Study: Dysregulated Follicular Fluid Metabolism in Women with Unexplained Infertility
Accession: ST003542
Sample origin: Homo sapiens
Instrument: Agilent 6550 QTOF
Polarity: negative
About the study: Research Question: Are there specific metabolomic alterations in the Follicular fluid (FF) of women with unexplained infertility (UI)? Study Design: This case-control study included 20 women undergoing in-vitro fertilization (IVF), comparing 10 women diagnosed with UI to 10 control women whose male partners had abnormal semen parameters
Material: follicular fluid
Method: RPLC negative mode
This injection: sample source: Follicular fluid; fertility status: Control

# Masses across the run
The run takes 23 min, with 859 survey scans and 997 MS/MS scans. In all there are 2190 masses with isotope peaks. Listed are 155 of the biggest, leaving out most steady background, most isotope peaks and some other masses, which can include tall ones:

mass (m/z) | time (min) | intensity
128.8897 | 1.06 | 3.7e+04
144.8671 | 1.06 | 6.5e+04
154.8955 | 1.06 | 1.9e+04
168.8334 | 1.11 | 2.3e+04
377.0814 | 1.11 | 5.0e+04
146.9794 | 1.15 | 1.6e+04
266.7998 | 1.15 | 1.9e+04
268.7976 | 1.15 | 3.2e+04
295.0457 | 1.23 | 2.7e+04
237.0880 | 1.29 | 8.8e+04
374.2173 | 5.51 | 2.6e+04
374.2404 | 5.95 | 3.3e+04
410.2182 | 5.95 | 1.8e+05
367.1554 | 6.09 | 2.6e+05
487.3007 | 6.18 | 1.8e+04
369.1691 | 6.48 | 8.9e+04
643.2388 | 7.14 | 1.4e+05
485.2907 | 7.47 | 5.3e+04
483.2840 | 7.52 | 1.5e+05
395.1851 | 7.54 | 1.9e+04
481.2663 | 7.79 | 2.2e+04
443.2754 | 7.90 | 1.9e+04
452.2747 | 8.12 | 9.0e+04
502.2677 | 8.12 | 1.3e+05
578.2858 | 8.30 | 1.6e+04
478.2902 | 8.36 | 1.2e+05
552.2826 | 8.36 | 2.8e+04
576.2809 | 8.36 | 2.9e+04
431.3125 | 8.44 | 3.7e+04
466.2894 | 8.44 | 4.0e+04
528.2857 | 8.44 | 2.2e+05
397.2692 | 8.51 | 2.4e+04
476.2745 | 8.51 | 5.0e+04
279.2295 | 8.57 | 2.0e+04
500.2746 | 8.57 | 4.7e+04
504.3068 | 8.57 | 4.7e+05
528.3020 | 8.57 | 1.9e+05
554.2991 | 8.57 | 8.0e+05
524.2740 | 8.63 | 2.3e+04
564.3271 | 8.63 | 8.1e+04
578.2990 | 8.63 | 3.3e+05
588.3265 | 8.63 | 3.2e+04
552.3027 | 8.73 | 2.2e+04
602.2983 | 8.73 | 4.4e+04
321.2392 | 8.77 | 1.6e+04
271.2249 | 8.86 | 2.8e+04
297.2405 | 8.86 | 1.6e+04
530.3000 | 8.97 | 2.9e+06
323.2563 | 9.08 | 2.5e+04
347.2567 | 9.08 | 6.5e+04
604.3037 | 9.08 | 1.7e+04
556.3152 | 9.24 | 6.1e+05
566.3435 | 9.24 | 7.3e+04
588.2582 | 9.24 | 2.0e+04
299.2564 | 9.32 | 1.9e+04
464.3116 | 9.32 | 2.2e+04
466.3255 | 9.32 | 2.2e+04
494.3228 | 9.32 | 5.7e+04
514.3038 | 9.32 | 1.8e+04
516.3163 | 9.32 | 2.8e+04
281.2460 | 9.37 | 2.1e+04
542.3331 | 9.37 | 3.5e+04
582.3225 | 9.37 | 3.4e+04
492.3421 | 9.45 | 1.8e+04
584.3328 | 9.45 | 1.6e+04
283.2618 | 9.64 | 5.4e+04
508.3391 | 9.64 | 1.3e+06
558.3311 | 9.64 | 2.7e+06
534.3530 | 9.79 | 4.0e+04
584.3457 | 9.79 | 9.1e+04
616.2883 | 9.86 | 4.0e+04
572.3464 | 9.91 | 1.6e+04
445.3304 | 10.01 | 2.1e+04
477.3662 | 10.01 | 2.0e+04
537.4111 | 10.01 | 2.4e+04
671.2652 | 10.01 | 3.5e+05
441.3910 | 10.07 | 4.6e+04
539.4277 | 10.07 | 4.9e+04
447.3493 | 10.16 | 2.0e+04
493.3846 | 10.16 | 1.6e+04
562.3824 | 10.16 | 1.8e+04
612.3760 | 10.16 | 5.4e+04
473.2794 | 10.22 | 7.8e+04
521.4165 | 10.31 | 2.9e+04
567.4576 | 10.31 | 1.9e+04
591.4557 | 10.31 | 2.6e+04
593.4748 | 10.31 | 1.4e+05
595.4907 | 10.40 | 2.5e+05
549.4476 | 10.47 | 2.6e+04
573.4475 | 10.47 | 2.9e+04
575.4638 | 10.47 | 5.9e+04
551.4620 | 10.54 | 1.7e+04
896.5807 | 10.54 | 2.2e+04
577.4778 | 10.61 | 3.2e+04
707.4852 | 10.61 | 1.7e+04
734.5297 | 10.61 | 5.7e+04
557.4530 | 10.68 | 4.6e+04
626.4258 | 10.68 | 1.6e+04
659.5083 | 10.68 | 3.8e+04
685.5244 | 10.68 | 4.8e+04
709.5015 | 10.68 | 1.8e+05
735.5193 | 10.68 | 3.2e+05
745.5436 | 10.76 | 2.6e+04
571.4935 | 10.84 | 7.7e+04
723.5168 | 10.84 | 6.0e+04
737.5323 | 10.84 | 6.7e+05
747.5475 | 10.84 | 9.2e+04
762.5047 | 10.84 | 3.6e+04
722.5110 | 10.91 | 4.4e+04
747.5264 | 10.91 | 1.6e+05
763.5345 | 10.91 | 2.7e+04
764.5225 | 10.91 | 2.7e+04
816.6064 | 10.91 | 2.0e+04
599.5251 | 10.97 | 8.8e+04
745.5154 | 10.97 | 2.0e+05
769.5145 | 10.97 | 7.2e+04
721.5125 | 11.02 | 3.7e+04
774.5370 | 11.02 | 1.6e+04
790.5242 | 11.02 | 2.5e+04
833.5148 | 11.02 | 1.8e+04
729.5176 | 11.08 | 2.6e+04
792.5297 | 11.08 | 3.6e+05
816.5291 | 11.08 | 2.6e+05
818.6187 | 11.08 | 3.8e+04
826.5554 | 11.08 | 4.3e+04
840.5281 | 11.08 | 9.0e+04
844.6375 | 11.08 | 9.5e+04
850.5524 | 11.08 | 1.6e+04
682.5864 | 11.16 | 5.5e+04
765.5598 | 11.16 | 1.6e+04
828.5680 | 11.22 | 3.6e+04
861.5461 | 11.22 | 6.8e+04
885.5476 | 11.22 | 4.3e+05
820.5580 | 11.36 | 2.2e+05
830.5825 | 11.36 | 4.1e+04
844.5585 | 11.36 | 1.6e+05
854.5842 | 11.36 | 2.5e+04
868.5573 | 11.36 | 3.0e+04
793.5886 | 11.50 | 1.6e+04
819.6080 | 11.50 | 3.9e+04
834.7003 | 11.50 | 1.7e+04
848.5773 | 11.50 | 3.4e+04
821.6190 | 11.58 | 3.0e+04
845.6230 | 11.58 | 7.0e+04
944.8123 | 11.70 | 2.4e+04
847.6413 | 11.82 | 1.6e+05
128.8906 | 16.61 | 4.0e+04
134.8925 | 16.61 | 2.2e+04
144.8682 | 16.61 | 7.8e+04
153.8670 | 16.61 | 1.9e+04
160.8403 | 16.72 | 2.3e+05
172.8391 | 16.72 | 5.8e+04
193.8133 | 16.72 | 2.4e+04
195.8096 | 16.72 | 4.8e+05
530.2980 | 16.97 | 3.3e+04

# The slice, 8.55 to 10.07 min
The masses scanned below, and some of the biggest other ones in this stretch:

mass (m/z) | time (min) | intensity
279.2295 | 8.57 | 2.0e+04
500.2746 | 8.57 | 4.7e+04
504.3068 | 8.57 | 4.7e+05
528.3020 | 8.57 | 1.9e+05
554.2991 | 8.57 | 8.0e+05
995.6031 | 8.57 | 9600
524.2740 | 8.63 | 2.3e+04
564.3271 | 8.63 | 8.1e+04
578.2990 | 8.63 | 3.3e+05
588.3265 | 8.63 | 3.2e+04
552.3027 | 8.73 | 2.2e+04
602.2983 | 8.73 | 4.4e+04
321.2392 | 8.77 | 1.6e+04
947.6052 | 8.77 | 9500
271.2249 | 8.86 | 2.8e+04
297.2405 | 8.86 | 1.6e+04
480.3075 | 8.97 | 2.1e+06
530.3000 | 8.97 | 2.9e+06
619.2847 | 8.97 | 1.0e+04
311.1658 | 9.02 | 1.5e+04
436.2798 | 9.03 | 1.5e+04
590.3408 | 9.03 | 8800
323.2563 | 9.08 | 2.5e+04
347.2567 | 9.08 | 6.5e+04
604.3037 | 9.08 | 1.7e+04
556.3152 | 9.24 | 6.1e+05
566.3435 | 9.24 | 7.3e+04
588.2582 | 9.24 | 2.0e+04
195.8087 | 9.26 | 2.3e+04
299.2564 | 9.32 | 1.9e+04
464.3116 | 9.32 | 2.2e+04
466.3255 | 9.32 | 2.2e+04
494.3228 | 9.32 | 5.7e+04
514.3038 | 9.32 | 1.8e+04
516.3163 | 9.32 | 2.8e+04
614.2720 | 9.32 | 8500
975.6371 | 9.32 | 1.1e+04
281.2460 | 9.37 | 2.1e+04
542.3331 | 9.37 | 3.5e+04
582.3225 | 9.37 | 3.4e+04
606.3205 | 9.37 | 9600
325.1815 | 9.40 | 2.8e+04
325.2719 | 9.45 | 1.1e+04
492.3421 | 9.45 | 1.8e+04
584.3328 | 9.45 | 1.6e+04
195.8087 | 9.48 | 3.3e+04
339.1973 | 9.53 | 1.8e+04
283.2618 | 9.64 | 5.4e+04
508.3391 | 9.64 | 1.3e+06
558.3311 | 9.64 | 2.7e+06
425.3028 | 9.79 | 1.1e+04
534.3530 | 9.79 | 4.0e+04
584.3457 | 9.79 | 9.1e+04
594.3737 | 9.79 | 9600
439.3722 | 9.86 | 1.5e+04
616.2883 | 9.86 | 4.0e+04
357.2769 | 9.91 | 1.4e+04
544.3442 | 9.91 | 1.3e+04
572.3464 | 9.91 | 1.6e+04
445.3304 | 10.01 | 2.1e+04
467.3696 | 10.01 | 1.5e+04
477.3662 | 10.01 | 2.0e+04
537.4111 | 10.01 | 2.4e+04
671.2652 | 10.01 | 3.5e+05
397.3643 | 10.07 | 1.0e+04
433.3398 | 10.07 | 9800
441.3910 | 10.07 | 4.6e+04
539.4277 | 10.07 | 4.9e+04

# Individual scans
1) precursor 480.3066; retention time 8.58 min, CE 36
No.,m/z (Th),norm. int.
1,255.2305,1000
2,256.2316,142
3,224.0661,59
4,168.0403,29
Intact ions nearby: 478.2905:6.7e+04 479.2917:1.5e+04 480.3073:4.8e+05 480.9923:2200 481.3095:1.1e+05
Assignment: Likely formula C23H48NO7P ([M-H]-, ion C23H47NO7P-). Likely class: Glycerophospholipids.
Peaks:
- 255.2305 C16H31O2-

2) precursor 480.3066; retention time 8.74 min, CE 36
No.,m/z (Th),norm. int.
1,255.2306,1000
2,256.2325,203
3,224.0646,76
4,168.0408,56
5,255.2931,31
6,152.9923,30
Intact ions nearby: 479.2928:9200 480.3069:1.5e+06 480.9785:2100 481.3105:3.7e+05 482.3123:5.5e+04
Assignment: Likely formula C23H48NO7P ([M-H]-, ion C23H47NO7P-).
Peaks:
- 255.2306 C16H31O2-
- 168.0408 C4H11NO4P-

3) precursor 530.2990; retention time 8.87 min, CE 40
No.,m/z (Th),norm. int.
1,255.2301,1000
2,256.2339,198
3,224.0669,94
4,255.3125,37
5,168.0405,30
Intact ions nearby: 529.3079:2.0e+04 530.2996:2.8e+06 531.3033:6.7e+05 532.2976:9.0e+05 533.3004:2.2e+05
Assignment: Candidate ion formulas, none certain: C32H40N3O4- 0.13. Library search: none.

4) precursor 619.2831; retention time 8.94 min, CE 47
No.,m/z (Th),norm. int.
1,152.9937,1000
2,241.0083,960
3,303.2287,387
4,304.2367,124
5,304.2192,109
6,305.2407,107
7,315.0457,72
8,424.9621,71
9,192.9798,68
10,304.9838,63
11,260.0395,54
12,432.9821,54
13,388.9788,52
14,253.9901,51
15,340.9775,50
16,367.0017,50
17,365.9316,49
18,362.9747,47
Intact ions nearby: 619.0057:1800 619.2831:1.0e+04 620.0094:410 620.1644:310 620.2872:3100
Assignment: [M-H]- of LPI 20:4, C29H49O12P (rule-based lipid annotation).
Peaks:
- 315.0457 C9H16O10P-
- 304.2367 C20H32O2-•
- 303.2287 C20H31O2-
- 152.9937 C3H6O5P-

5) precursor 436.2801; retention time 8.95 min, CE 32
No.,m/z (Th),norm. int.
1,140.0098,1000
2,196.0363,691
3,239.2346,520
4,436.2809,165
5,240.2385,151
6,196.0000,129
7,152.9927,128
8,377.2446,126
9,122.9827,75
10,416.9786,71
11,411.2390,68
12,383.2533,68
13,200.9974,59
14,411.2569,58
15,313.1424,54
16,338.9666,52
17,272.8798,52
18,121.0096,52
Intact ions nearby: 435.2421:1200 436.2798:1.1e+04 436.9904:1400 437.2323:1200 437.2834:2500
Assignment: The ion is C21H43NO6P-.
Peaks:
- 436.2809 C21H43NO6P- precursor
- 383.2533 C18H40O6P- (loss of C3H3N)
- 377.2446 C19H38O5P- (loss of C2H5NO)
- 196.0363 C5H11NO5P-
- 196.0000 C4H7NO6P-
- 140.0098 C2H7NO4P-

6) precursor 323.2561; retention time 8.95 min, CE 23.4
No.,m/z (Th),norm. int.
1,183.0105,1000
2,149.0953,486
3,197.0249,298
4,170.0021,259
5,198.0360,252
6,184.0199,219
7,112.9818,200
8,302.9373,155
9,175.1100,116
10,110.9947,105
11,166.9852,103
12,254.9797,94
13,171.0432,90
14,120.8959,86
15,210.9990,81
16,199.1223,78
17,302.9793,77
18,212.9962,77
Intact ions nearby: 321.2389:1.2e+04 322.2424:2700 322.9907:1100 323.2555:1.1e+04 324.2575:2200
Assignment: Tentative composition C20H35O3-. Some main peaks are unassigned, so the spectrum may be mixed.

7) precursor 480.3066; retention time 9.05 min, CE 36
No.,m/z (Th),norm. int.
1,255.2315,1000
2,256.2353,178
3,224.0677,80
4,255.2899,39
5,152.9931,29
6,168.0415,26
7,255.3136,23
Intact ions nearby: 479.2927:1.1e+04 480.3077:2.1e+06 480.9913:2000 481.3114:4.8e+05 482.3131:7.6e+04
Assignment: Likely formula C23H48NO7P ([M-H]-, ion C23H47NO7P-).
Peaks:
- 255.2315 C16H31O2-
- 224.0677 C7H15NO5P-

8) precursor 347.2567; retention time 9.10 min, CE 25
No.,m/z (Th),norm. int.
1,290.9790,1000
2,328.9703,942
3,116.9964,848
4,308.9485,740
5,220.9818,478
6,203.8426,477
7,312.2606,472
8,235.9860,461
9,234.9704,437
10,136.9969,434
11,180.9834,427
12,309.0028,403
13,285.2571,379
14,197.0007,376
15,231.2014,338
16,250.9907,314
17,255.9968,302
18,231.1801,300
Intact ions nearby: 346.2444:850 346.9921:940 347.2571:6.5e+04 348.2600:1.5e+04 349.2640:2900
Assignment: Tentative composition C22H35O3-. Some main peaks are unassigned, so the spectrum may be mixed.

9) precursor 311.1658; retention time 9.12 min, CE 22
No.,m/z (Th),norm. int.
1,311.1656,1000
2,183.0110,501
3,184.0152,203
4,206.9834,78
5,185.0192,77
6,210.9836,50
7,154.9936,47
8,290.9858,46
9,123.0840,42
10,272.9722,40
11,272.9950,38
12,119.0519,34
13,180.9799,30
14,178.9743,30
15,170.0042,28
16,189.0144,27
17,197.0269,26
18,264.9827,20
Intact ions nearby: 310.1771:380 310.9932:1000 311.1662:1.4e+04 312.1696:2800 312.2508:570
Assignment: Likely formula C17H28O3S ([M-H]-, ion C17H27O3S-). Likely class: Benzene and substituted derivatives.
Structure candidates for C17H28O3S [M-H]-, most likely first:
- 4-undecylbenzenesulfonic acid, CCCCCCCCCCCc1ccc(S(=O)(=O)O)cc1 (0.36)
- 4-undecan-3-ylbenzenesulfonic acid, CCCCCCCCC(CC)c1ccc(S(=O)(=O)O)cc1 (0.04)
- none of these (0.60)
Peaks:
- 311.1656 C17H27O3S- precursor
- 197.0269 C9H9O3S-
- 183.0110 C8H7O3S-
- 119.0519 C5H11OS-

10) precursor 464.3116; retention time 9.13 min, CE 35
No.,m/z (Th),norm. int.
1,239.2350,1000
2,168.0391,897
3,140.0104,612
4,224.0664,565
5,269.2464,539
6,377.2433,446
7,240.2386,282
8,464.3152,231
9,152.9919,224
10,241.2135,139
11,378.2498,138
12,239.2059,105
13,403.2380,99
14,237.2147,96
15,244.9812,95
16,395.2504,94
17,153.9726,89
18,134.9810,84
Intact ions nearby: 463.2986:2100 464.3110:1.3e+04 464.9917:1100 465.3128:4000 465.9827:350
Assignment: Tentative composition C23H47NO6P-.
Peaks:
- 464.3152 C23H47NO6P- precursor
- 377.2433 C19H38O5P- (loss of C4H9NO)
- 269.2464 C17H33O2-
- 239.2350 C16H31O-
- 224.0664 C7H15NO5P-
- 140.0104 C2H7NO4P-

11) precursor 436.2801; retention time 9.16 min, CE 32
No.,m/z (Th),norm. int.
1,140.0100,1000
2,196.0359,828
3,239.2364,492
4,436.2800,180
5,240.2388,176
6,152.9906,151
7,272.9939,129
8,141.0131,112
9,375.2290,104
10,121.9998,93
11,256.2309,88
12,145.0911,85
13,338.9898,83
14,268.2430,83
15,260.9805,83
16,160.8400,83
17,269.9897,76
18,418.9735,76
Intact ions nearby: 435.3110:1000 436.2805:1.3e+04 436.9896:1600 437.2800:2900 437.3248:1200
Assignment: The ion is C21H43NO6P-.
Peaks:
- 436.2800 C21H43NO6P- precursor
- 375.2290 C19H36O5P- (loss of C2H7NO)
- 239.2364 C16H31O-
- 196.0359 C5H11NO5P-
- 140.0100 C2H7NO4P-
- 121.9998 C2H5NO3P-

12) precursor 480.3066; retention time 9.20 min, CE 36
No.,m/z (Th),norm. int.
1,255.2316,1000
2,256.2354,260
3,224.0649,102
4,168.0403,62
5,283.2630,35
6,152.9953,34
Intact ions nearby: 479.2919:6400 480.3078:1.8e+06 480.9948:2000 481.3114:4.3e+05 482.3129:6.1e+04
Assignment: Likely formula C23H48NO7P ([M-H]-, ion C23H47NO7P-).
Peaks:
- 255.2316 C16H31O2-

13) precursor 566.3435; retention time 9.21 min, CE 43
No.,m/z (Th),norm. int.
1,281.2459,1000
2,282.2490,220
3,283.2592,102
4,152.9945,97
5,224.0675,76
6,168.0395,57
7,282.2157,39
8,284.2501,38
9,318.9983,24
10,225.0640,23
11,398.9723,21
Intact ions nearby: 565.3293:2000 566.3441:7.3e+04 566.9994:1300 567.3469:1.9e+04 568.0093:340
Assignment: A weak lead: LPC 18:1, C26H52NO7P, [M+HCOO]-.
Peaks:
- 281.2459 C18H33O2-
- 224.0675 C7H15NO5P-
- 152.9945 C3H6O5P-

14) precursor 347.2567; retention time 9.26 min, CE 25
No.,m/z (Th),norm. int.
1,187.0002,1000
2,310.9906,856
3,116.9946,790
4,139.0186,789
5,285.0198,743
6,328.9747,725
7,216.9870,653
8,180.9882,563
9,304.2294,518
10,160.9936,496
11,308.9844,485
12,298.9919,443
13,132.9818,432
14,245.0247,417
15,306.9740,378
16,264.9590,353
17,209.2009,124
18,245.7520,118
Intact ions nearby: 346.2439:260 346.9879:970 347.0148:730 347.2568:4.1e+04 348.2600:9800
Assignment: Tentative composition C22H35O3-. Some main peaks are unassigned, so the spectrum may be mixed.

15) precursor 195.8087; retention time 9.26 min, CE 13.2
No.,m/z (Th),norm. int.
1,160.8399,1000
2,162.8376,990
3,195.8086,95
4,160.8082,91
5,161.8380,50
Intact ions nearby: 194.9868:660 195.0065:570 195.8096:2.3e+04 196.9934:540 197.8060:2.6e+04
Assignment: Reads as inorganic or metal-containing ion.

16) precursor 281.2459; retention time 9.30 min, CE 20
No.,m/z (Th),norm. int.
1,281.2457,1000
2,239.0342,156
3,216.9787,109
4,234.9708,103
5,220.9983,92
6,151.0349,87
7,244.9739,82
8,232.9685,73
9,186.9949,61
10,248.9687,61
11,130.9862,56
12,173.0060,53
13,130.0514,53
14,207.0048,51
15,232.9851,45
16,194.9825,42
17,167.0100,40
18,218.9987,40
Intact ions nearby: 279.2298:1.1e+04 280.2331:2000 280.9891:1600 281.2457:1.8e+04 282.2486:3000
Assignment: Tentative composition C18H33O2-.

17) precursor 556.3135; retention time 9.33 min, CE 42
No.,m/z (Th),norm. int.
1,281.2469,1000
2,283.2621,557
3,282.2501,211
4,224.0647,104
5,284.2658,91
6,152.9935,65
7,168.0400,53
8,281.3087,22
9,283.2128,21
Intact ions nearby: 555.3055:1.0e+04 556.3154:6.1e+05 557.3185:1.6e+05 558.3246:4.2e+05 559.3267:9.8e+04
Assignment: Elutes with scan 13, and the two masses fit one molecule, C26H52NO7P, as [M+HCOO]- there and [M+Cl]- here. A weak lead: LPC 18:1, C26H52NO7P, [M+Cl]-.
Peaks:
- 283.2621 C18H35O2-
- 281.2469 C18H33O2-

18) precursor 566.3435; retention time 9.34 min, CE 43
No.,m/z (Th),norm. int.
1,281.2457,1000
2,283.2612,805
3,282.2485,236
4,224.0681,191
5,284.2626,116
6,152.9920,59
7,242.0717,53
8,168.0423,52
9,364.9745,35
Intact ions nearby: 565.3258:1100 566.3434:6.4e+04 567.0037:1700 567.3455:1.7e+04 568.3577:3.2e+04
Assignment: Probably LPC 18:1, C26H52NO7P, as [M+HCOO]-.
Peaks:
- 283.2612 C18H35O2-
- 281.2457 C18H33O2-
- 224.0681 C7H15NO5P-
- 168.0423 C4H11NO4P-

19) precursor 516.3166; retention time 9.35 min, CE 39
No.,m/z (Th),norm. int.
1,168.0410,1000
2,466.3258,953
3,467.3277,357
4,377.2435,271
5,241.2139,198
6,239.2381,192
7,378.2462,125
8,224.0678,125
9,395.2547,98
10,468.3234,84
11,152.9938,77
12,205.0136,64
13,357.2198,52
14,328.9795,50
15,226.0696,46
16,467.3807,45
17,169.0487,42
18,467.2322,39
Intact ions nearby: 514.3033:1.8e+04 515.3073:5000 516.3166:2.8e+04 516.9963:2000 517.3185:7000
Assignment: A weak lead: LPC O-16:0, C24H52NO6P, [M+Cl]-.
Peaks:
- 241.2139 C15H29O2-

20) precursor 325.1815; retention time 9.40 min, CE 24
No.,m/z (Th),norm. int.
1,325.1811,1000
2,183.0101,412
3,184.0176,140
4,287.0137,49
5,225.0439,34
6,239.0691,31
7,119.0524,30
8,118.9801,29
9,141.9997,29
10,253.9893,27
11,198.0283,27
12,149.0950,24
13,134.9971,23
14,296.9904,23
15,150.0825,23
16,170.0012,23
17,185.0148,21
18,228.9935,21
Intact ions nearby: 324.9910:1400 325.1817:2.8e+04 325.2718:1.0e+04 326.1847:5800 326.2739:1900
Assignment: Likely formula C18H30O3S ([M-H]-, ion C18H29O3S-).
Structure candidates for C18H30O3S [M-H]-, most likely first:
- Dodecylbenzenesulfonic acid, CCCCCCCCCCCCc1ccc(S(=O)(=O)O)cc1 (0.24)
- 4-dodecan-3-ylbenzenesulfonic acid, CCCCCCCCCC(CC)c1ccc(S(=O)(=O)O)cc1 (0.09)
- 2-dodecylbenzenesulfonic acid, CCCCCCCCCCCCc1ccccc1S(=O)(=O)O (0.04)
- none of these (0.63)
Peaks:
- 325.1811 C18H29O3S- precursor
- 184.0176 C8H8O3S-•
- 183.0101 C8H7O3S-
- 149.0950 C10H13O-
- 119.0524 C5H11OS-
- 118.9801 C3H3O3S-

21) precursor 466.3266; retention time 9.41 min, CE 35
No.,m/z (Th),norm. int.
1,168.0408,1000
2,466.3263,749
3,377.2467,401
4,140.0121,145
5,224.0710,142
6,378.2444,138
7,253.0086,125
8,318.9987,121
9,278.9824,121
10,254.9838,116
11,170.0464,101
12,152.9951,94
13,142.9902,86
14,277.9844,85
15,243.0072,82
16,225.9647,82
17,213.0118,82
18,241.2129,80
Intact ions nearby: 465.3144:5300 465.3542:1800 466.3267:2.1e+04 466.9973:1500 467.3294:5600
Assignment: Appears at about the same time as scan 19, whose fragments include this mass, so it may be a piece formed before the scan. Going by this scan only: Tentative composition C23H49NO6P-.

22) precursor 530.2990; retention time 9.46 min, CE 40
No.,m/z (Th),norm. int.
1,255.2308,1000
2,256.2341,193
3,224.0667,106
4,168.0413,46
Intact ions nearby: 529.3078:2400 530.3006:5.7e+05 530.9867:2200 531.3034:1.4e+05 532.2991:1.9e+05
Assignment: Likely formula C24H50NO7P ([M+Cl]-, ion C24H50ClNO7P-). Likely class: Glycerophospholipids. Another ion of the same compound would help confirm this.
Peaks:
- 255.2308 C16H31O2-

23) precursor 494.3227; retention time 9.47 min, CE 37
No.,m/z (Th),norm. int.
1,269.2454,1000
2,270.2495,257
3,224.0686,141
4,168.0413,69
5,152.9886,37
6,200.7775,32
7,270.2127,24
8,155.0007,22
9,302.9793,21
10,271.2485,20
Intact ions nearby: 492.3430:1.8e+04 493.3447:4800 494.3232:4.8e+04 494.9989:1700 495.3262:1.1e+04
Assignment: Likely formula C24H50NO7P ([M-H]-, ion C24H49NO7P-). Likely class: Glycerophospholipids.
Peaks:
- 269.2454 C17H33O2-
- 168.0413 C4H11NO4P-

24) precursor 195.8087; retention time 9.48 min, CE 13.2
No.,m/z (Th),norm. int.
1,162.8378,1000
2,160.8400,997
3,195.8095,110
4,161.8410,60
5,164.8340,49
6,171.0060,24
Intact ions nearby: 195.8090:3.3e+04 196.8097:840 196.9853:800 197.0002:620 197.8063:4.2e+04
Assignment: Reads as inorganic or metal-containing ion.

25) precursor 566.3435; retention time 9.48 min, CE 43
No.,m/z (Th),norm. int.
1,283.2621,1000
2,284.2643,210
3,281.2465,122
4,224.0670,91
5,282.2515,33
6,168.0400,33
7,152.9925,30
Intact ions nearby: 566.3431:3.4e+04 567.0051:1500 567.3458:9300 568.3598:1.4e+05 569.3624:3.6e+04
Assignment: Probably LPC 18:1, C26H52NO7P, as [M+HCOO]-. A better scan would help confirm this.
Peaks:
- 283.2621 C18H35O2-
- 281.2465 C18H33O2-
- 224.0670 C7H15NO5P-

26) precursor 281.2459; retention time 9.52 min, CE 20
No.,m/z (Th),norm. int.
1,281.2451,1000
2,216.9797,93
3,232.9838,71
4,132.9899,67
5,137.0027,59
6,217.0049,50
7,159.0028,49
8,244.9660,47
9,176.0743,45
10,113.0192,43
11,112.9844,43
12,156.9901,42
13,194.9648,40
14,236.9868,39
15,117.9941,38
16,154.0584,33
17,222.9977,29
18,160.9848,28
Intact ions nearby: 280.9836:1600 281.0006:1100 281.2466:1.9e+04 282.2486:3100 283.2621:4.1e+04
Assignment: Tentative composition C18H33O2-. A better scan would help confirm this.

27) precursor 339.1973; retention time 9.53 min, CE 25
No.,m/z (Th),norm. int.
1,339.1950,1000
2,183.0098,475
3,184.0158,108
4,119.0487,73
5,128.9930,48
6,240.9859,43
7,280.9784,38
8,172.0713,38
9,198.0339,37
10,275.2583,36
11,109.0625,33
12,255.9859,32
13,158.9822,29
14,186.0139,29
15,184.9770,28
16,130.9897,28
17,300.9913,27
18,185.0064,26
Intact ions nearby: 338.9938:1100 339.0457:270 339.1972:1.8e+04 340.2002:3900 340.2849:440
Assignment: Tentative composition C19H31O3S-.
Peaks:
- 339.1950 C19H31O3S- precursor
- 183.0098 C8H7O3S-
- 119.0487 C8H7O-

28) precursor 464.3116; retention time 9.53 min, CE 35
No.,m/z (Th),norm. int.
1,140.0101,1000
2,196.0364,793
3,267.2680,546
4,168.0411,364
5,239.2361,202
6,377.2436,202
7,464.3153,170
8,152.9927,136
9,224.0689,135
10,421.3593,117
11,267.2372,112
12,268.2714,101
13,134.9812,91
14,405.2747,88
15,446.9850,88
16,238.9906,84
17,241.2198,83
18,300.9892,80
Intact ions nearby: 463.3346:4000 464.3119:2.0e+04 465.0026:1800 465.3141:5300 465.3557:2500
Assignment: The ion is C23H47NO6P-.
Peaks:
- 464.3153 C23H47NO6P- precursor
- 405.2747 C21H42O5P- (loss of C2H5NO)
- 377.2436 C19H38O5P- (loss of C4H9NO)
- 267.2680 C18H35O-
- 239.2361 C16H31O-
- 196.0364 C5H11NO5P-
- 168.0411 C4H11NO4P-
- 140.0101 C2H7NO4P-

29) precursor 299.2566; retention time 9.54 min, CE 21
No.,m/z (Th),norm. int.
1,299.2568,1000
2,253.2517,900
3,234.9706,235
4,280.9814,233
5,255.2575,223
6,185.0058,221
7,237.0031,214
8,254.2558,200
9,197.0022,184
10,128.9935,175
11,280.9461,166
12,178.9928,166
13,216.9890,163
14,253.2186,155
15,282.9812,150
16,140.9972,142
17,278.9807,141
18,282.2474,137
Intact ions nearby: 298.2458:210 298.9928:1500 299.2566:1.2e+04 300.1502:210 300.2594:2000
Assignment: Tentative composition C18H35O3-. Some main peaks are unassigned, so the spectrum may be mixed.

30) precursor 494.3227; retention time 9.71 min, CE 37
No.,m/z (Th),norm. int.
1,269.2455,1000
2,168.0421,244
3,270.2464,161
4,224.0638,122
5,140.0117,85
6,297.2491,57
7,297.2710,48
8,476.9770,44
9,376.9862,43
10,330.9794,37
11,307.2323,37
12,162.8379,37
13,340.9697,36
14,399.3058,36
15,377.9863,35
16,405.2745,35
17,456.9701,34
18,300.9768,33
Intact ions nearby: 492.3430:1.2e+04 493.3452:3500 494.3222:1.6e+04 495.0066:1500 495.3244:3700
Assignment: Tentative composition C24H49NO7P-.
Peaks:
- 269.2455 C17H33O2-
- 168.0421 C4H11NO4P-

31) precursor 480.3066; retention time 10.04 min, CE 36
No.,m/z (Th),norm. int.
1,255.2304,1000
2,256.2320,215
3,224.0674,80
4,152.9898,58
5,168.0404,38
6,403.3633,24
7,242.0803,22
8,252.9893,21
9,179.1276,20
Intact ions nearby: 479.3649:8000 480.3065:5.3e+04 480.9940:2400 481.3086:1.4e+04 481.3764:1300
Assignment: Likely formula C23H48NO7P ([M-H]-, ion C23H47NO7P-). A better scan would help confirm this.
Structure candidates for C23H48NO7P [M-H]-, most likely first:
- CCCCCCCCCCCCCCCC(=O)OCC(O)COP(=O)(O)OCCN(C)C (0.18)
- CCCCCCCCCCCCCCCC(=O)OC(COCC)COP(=O)(O)OCCN (0.04)
- none of these (0.78)
Peaks:
- 255.2304 C16H31O2-
- 224.0674 C7H15NO5P-

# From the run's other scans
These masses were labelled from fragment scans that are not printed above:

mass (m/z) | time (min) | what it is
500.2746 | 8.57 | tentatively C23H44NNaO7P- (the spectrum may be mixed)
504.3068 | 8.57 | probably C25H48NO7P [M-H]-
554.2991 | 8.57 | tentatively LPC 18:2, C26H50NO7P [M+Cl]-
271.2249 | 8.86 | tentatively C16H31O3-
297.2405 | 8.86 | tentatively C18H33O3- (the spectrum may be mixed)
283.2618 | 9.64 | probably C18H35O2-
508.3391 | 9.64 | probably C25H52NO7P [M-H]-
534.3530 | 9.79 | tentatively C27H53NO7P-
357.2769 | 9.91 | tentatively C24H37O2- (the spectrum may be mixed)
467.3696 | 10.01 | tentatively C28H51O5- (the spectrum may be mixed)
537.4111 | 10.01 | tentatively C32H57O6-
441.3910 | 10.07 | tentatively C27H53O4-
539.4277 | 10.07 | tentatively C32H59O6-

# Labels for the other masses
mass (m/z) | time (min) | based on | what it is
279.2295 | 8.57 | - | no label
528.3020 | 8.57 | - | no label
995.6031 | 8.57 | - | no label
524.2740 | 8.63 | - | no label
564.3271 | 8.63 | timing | probably [M+HCOO]- of the molecule that gives 554.2991 (tentatively LPC 18:2)
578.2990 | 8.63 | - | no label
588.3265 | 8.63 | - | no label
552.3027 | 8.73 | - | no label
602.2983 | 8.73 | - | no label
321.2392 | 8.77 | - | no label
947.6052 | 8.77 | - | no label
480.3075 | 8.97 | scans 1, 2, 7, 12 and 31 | probably C23H48NO7P [M-H]-
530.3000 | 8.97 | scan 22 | probably C24H50NO7P [M+Cl]-
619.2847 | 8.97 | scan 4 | LPI 20:4, C29H49O12P [M-H]-
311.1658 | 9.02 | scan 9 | probably C17H28O3S [M-H]-
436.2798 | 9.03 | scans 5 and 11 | C21H43NO6P-
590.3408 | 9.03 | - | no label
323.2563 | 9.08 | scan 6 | tentatively C20H35O3- (the spectrum may be mixed)
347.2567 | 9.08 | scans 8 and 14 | tentatively C22H35O3- (the spectrum may be mixed)
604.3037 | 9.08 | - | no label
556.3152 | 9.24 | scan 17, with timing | probably [M+Cl]- of the molecule that gives 566.3435 (likely LPC 18:1)
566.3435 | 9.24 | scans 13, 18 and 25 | likely LPC 18:1, C26H52NO7P [M+HCOO]-
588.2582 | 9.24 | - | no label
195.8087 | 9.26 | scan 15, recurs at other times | probably an inorganic or metal-containing ion (perhaps background, or a peak's tail)
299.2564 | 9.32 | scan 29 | tentatively C18H35O3- (the spectrum may be mixed)
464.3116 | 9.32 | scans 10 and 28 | tentatively C23H47NO6P-
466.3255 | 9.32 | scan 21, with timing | C23H49NO6P-, probably an in-source fragment of the molecule that gives 516.3163 (tentatively LPC O-16:0)
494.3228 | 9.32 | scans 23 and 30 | probably C24H50NO7P [M-H]-
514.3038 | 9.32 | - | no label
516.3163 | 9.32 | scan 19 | tentatively LPC O-16:0, C24H52NO6P [M+Cl]-
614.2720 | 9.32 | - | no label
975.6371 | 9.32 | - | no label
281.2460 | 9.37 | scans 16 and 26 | tentatively C18H33O2-
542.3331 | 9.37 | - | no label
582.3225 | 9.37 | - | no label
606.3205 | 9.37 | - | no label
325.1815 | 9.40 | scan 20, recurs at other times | probably C18H30O3S [M-H]- (perhaps background, or a peak's tail)
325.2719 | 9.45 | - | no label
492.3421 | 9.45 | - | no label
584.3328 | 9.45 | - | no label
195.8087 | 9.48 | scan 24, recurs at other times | probably an inorganic or metal-containing ion (perhaps background, or a peak's tail)
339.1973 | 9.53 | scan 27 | tentatively C19H31O3S-
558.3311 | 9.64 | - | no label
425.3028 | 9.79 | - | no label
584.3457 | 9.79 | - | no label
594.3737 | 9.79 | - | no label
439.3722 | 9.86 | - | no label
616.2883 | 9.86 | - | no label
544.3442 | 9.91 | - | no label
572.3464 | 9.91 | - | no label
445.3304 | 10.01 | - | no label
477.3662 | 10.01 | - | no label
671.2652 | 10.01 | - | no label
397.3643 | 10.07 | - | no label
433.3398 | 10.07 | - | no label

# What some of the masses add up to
- At 8.57 min, 2 masses probably come from one molecule, tentatively LPC 18:2 (C26H50NO7P): 554.2991 [M+Cl]- and 564.3271 [M+HCOO]-.
- At 9.24 min, 2 masses probably come from one molecule, likely LPC 18:1 (C26H52NO7P): 566.3435 [M+HCOO]- and 556.3152 [M+Cl]-.
- At 9.32 min, 2 masses probably come from one molecule, tentatively LPC O-16:0 (C24H52NO6P): 516.3163 [M+Cl]- and 466.3255 fragment.